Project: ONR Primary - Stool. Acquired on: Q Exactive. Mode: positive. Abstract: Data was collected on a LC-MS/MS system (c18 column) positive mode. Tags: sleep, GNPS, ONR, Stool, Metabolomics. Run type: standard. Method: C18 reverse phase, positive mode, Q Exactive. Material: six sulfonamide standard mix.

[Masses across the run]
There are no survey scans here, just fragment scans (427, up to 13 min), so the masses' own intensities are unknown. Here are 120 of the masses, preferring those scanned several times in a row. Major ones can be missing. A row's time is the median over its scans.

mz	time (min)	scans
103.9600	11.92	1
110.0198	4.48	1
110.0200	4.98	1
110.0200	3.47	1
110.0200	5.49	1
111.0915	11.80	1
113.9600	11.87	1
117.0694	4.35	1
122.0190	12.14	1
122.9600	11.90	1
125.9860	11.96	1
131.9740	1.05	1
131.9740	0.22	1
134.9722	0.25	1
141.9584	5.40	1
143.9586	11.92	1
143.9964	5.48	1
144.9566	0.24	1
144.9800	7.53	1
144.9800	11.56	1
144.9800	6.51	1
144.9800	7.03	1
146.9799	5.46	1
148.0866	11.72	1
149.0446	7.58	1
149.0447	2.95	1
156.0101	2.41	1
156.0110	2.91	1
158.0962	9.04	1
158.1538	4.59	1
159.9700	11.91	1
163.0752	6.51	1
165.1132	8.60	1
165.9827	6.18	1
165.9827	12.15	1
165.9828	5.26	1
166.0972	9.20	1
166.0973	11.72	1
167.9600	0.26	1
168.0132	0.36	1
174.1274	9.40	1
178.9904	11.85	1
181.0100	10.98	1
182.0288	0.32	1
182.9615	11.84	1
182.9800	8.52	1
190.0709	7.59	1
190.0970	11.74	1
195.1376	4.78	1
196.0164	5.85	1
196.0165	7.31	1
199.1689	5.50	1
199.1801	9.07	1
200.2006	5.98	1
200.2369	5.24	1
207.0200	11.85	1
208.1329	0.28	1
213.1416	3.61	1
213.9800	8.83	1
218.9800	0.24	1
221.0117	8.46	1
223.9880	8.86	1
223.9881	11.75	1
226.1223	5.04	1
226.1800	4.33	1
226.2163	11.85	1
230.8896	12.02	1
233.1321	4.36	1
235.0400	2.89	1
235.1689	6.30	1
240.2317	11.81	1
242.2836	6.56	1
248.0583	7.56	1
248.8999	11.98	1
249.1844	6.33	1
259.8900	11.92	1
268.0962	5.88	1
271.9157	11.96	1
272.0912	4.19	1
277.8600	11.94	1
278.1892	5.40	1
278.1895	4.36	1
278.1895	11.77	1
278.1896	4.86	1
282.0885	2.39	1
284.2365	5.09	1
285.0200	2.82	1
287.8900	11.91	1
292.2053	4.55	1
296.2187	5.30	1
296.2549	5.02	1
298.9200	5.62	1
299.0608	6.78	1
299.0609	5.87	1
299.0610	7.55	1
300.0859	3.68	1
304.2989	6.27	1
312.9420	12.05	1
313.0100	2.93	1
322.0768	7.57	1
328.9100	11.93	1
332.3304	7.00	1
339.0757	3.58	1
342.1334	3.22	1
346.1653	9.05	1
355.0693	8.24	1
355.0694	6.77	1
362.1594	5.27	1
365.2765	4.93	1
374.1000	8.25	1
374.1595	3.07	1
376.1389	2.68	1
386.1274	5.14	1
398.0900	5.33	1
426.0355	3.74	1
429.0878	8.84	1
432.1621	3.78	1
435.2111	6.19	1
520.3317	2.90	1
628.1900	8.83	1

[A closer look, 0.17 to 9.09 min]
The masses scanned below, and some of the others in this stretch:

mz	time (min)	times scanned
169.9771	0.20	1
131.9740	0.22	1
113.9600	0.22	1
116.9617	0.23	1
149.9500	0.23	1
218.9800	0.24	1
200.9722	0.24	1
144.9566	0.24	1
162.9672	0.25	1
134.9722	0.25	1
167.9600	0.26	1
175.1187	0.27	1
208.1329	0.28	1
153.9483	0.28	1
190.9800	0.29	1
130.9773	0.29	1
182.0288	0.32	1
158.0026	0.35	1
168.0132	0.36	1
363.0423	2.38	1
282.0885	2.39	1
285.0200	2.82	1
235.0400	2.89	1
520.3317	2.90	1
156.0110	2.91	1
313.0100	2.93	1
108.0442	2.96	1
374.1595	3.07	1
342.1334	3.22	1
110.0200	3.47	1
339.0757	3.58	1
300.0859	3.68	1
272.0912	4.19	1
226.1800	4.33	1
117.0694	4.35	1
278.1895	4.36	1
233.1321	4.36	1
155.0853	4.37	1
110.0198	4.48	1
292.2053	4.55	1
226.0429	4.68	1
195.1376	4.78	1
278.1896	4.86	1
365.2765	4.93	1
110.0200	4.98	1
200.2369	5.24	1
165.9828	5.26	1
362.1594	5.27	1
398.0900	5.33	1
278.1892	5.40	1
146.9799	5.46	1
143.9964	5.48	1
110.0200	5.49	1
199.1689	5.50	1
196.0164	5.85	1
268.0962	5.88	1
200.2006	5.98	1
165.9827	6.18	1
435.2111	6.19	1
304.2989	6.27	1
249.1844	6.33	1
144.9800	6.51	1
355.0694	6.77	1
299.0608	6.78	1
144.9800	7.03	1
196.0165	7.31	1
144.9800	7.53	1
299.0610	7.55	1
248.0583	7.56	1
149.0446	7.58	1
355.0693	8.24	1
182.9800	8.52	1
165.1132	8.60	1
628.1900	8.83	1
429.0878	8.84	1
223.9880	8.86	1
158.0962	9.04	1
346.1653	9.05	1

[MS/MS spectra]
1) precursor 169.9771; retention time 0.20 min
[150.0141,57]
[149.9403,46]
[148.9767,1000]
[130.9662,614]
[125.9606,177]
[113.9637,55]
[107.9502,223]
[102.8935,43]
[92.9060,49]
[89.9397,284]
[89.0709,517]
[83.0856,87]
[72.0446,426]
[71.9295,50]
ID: Reads as inorganic or metal-containing ion.

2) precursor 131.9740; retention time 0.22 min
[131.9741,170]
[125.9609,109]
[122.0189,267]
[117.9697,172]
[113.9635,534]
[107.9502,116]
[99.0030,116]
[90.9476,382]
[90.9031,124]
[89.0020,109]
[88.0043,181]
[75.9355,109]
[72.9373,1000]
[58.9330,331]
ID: Reads as inorganic or metal-containing ion.

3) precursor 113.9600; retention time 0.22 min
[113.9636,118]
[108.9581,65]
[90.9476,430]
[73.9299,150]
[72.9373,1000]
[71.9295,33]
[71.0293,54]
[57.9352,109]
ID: Reads as inorganic or metal-containing ion.

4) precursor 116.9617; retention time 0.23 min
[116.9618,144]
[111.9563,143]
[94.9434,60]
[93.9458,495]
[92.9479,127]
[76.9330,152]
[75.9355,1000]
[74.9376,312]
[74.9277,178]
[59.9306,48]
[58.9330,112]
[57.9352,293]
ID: Reads as inorganic or metal-containing ion.

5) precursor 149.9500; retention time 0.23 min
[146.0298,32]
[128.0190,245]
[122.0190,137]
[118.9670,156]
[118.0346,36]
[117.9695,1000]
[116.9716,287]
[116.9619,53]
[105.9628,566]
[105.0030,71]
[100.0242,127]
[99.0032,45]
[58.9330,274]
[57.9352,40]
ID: Reads as inorganic or metal-containing ion.

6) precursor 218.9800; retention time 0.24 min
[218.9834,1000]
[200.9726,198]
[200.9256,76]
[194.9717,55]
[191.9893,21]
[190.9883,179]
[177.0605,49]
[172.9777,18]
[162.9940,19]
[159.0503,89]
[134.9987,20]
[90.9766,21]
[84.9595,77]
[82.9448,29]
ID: Reads as inorganic or metal-containing ion. This scan alone may not settle the call.

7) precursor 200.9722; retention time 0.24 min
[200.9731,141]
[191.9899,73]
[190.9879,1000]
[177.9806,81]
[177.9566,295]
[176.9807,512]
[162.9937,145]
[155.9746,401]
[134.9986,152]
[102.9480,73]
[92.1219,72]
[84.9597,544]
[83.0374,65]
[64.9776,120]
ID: Tentative composition C7H2N2NaO2S+. Another ion of the same compound would help confirm this. Much of the strong signal is not assigned to this ion.

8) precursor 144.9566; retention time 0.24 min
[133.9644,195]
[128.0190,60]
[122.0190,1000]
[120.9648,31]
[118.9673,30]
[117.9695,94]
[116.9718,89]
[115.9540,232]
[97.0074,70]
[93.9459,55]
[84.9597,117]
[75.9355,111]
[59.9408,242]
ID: Reads as inorganic or metal-containing ion.

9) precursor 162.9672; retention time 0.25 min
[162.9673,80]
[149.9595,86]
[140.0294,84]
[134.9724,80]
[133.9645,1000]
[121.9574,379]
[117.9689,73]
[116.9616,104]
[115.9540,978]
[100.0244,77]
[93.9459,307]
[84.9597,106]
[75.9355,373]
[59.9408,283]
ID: Reads as inorganic or metal-containing ion.

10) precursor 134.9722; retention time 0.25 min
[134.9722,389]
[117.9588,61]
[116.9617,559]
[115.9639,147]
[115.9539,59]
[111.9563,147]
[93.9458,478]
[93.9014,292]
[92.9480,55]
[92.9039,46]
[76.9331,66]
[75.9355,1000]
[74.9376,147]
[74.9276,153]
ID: Reads as inorganic or metal-containing ion.

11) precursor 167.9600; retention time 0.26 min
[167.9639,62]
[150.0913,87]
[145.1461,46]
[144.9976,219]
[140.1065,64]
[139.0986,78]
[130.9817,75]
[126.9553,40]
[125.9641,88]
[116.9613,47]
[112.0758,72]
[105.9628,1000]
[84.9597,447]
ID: Reads as inorganic or metal-containing ion.

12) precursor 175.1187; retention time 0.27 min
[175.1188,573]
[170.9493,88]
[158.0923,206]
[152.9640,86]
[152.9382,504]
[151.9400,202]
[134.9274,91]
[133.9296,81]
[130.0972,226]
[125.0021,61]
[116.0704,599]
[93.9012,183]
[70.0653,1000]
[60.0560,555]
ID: Likely Arginine, NC(N)=NCCCC(N)C(=O)O (C6H14N4O2, [M+H]+). Likely class: Carboxylic acids and derivatives.
Peak formulas, by exact mass: 70.0653 C4H8N+; 116.0704 C5H10NO2+ (CH5N3 lost); 130.0972 C5H12N3O+ (CH3NO lost); 158.0923 C6H12N3O2+ (NH3 lost); 175.1188 precursor
Candidates for C6H14N4O2 [M+H]+, with the chance of each: Arginine, NC(N)=NCCCC(N)C(=O)O 0.83; not listed 0.17

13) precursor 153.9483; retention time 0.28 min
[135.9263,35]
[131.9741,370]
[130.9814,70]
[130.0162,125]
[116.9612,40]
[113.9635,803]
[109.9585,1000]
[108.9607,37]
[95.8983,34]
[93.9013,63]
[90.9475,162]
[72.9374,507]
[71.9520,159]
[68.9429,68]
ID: Reads as inorganic or metal-containing ion.

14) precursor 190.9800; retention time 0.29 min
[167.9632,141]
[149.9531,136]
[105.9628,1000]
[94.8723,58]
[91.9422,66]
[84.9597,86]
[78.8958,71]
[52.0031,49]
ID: Reads as inorganic or metal-containing ion.

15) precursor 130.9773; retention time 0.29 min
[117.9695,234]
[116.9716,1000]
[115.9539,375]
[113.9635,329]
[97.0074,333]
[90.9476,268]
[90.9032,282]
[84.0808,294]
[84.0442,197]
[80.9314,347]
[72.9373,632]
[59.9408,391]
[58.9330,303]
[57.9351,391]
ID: Reads as inorganic or metal-containing ion.

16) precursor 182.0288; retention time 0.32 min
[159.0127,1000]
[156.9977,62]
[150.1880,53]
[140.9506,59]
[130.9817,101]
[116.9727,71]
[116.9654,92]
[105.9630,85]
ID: Reads as inorganic or metal-containing ion.

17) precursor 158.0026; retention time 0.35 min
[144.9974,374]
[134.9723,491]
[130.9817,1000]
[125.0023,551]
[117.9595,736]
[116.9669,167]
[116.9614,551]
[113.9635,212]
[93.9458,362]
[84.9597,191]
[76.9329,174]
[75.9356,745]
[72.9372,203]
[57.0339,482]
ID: Reads as inorganic or metal-containing ion.

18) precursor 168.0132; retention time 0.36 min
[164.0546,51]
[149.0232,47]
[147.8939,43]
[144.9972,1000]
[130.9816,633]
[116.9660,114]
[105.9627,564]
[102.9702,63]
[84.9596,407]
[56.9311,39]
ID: Reads as inorganic or metal-containing ion.

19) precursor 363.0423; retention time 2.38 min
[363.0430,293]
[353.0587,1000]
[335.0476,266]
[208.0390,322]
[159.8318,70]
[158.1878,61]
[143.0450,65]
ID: Mass differences fit CO to 335.0476. Formula: undetermined. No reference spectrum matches.

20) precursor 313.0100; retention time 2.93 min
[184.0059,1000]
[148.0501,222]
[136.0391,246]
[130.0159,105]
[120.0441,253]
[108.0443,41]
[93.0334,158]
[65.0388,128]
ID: Formula: undetermined. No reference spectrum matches.

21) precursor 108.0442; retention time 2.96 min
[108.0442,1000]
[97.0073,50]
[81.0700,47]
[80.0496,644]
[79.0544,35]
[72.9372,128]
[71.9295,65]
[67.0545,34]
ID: Likely formula C6H5NO ([M+H]+, ion C6H6NO+). This scan alone may not settle the call.
Peak formulas, by exact mass: 80.0496 C5H6N+ (CO lost); 108.0442 precursor
Candidates, with the chance of each: Pyridine-3-carbaldehyde, O=Cc1cccnc1 as [M+H]+ 0.32; 5-(hydroxymethyl)-1H-pyrrole-2-carbaldehyde, O=Cc1ccc(CO)[nH]1 as [M+H-H2O]+ 0.03; 3-(hydroxymethyl)-1H-pyrrole-2-carbaldehyde, O=Cc1[nH]ccc1CO as [M+H-H2O]+ 0.03; not listed 0.62

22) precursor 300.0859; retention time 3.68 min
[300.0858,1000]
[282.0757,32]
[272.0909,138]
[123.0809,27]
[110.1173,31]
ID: Tentative composition C16H14NO5+.
Peak formulas, by exact mass: 272.0909 C15H14NO4+ (CO lost); 282.0757 C16H12NO4+ (H2O lost); 300.0858 precursor

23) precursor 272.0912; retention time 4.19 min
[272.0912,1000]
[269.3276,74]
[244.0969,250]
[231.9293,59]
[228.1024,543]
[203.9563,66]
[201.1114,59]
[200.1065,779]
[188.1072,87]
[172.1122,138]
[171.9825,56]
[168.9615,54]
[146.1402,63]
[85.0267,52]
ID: Tentative composition C15H14NO4+.
Peak formulas, by exact mass: 172.1122 C12H14N+ (C3O4 lost); 188.1072 C12H14NO+ (C3O3 lost); 200.1065 C13H14NO+ (C2O3 lost); 228.1024 C14H14NO2+ (CO2 lost); 244.0969 C14H14NO3+ (CO lost); 272.0912 precursor

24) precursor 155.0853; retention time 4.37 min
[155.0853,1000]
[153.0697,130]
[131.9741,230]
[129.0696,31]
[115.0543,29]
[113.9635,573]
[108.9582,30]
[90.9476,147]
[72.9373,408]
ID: Tentative composition C12H11+. Possibly formed in the source. Much of the strong signal is not assigned to this ion.

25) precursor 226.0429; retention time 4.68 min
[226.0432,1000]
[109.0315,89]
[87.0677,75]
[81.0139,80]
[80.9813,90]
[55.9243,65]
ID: Reads as inorganic or metal-containing ion. This scan alone may not settle the call.

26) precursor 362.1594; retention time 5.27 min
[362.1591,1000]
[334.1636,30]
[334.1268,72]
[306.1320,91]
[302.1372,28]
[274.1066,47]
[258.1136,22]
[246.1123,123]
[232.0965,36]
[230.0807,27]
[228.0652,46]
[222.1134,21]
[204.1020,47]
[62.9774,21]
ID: Tentative composition C19H24NO6+.
Peak formulas, by exact mass: 204.1020 C12H14NO2+; 228.0652 C13H10NO3+; 230.0807 C13H12NO3+; 232.0965 C13H14NO3+; 246.1123 C14H16NO3+; 274.1066 C15H16NO4+ (C4H8O2 lost); 302.1372 C17H20NO4+ (C2H4O2 lost); 306.1320 C16H20NO5+ (C3H4O lost); 334.1268 C17H20NO6+ (C2H4 lost); 334.1636 C18H24NO5+ (CO lost); 362.1591 precursor

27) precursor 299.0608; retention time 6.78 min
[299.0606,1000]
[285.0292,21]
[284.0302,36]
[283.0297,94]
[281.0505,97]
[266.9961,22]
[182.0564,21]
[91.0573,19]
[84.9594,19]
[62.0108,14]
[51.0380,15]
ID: Reads as metal adduct ion.

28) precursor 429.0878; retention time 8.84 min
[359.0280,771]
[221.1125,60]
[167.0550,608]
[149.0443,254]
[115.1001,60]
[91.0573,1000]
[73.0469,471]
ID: Reads as siloxane background ion.

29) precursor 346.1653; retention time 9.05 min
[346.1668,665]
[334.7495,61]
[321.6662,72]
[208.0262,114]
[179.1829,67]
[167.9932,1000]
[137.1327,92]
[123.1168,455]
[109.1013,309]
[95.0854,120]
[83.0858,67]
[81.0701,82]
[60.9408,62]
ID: Candidate ion formulas, none certain: C19H24NO5+, score 0.31; C14H29NNaO5S+, score 0.09. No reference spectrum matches.

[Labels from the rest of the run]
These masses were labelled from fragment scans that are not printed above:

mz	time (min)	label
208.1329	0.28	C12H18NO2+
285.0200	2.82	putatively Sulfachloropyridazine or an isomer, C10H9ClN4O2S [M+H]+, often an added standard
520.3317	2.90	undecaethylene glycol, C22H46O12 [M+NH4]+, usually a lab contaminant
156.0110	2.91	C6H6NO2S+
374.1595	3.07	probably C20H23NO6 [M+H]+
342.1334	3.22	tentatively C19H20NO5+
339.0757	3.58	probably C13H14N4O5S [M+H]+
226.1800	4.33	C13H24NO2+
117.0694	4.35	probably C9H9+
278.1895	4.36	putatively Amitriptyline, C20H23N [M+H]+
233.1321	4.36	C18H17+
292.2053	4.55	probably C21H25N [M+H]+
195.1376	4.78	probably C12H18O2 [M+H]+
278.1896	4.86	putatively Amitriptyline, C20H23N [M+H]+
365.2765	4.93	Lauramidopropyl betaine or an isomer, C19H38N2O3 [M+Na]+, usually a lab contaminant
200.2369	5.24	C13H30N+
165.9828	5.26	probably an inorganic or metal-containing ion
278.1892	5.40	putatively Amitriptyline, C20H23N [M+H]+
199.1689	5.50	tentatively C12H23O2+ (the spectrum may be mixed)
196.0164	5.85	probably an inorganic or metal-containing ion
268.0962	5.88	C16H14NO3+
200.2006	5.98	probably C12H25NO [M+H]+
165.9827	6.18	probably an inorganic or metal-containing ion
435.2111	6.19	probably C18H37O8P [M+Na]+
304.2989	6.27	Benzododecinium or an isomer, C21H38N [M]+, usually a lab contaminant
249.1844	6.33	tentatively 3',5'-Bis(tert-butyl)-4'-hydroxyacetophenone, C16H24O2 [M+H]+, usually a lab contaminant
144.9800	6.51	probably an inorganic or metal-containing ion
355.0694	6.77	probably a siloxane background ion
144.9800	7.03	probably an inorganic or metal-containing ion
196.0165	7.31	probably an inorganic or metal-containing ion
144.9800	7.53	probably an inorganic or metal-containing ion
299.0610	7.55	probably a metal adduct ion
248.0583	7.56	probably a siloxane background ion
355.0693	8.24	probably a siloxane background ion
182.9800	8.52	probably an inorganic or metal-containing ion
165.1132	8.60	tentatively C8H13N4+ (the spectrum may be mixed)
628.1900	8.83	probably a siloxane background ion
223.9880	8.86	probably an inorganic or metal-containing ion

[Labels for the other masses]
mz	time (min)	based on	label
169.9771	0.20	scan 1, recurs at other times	probably an inorganic or metal-containing ion (perhaps background, or a peak's tail)
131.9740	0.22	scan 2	probably an inorganic or metal-containing ion
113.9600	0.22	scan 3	probably an inorganic or metal-containing ion
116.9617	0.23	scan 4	probably an inorganic or metal-containing ion
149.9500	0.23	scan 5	probably an inorganic or metal-containing ion
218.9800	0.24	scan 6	probably an inorganic or metal-containing ion
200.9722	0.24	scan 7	tentatively C7H2N2NaO2S+ (the spectrum may be mixed)
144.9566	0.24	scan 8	probably an inorganic or metal-containing ion
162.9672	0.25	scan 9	probably an inorganic or metal-containing ion
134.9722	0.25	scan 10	probably an inorganic or metal-containing ion
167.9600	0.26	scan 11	probably an inorganic or metal-containing ion
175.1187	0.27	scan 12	likely Arginine, C6H14N4O2 [M+H]+
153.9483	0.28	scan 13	probably an inorganic or metal-containing ion
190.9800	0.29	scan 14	probably an inorganic or metal-containing ion
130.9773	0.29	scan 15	probably an inorganic or metal-containing ion
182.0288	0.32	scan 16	probably an inorganic or metal-containing ion
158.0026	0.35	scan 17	probably an inorganic or metal-containing ion
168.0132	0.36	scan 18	probably an inorganic or metal-containing ion
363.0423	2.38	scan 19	unknown
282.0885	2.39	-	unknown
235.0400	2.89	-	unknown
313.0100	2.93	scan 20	unknown
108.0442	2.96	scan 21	probably C6H5NO [M+H]+
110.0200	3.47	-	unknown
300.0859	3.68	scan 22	tentatively C16H14NO5+
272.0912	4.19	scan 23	tentatively C15H14NO4+
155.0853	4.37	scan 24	tentatively C12H11+ (the spectrum may be mixed)
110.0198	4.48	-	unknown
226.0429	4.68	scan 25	probably an inorganic or metal-containing ion
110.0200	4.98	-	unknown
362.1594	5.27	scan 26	tentatively C19H24NO6+
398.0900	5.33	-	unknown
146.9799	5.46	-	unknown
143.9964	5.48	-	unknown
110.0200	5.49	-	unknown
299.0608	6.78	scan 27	probably a metal adduct ion
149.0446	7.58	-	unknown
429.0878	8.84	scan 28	probably a siloxane background ion
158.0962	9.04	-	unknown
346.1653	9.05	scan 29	unknown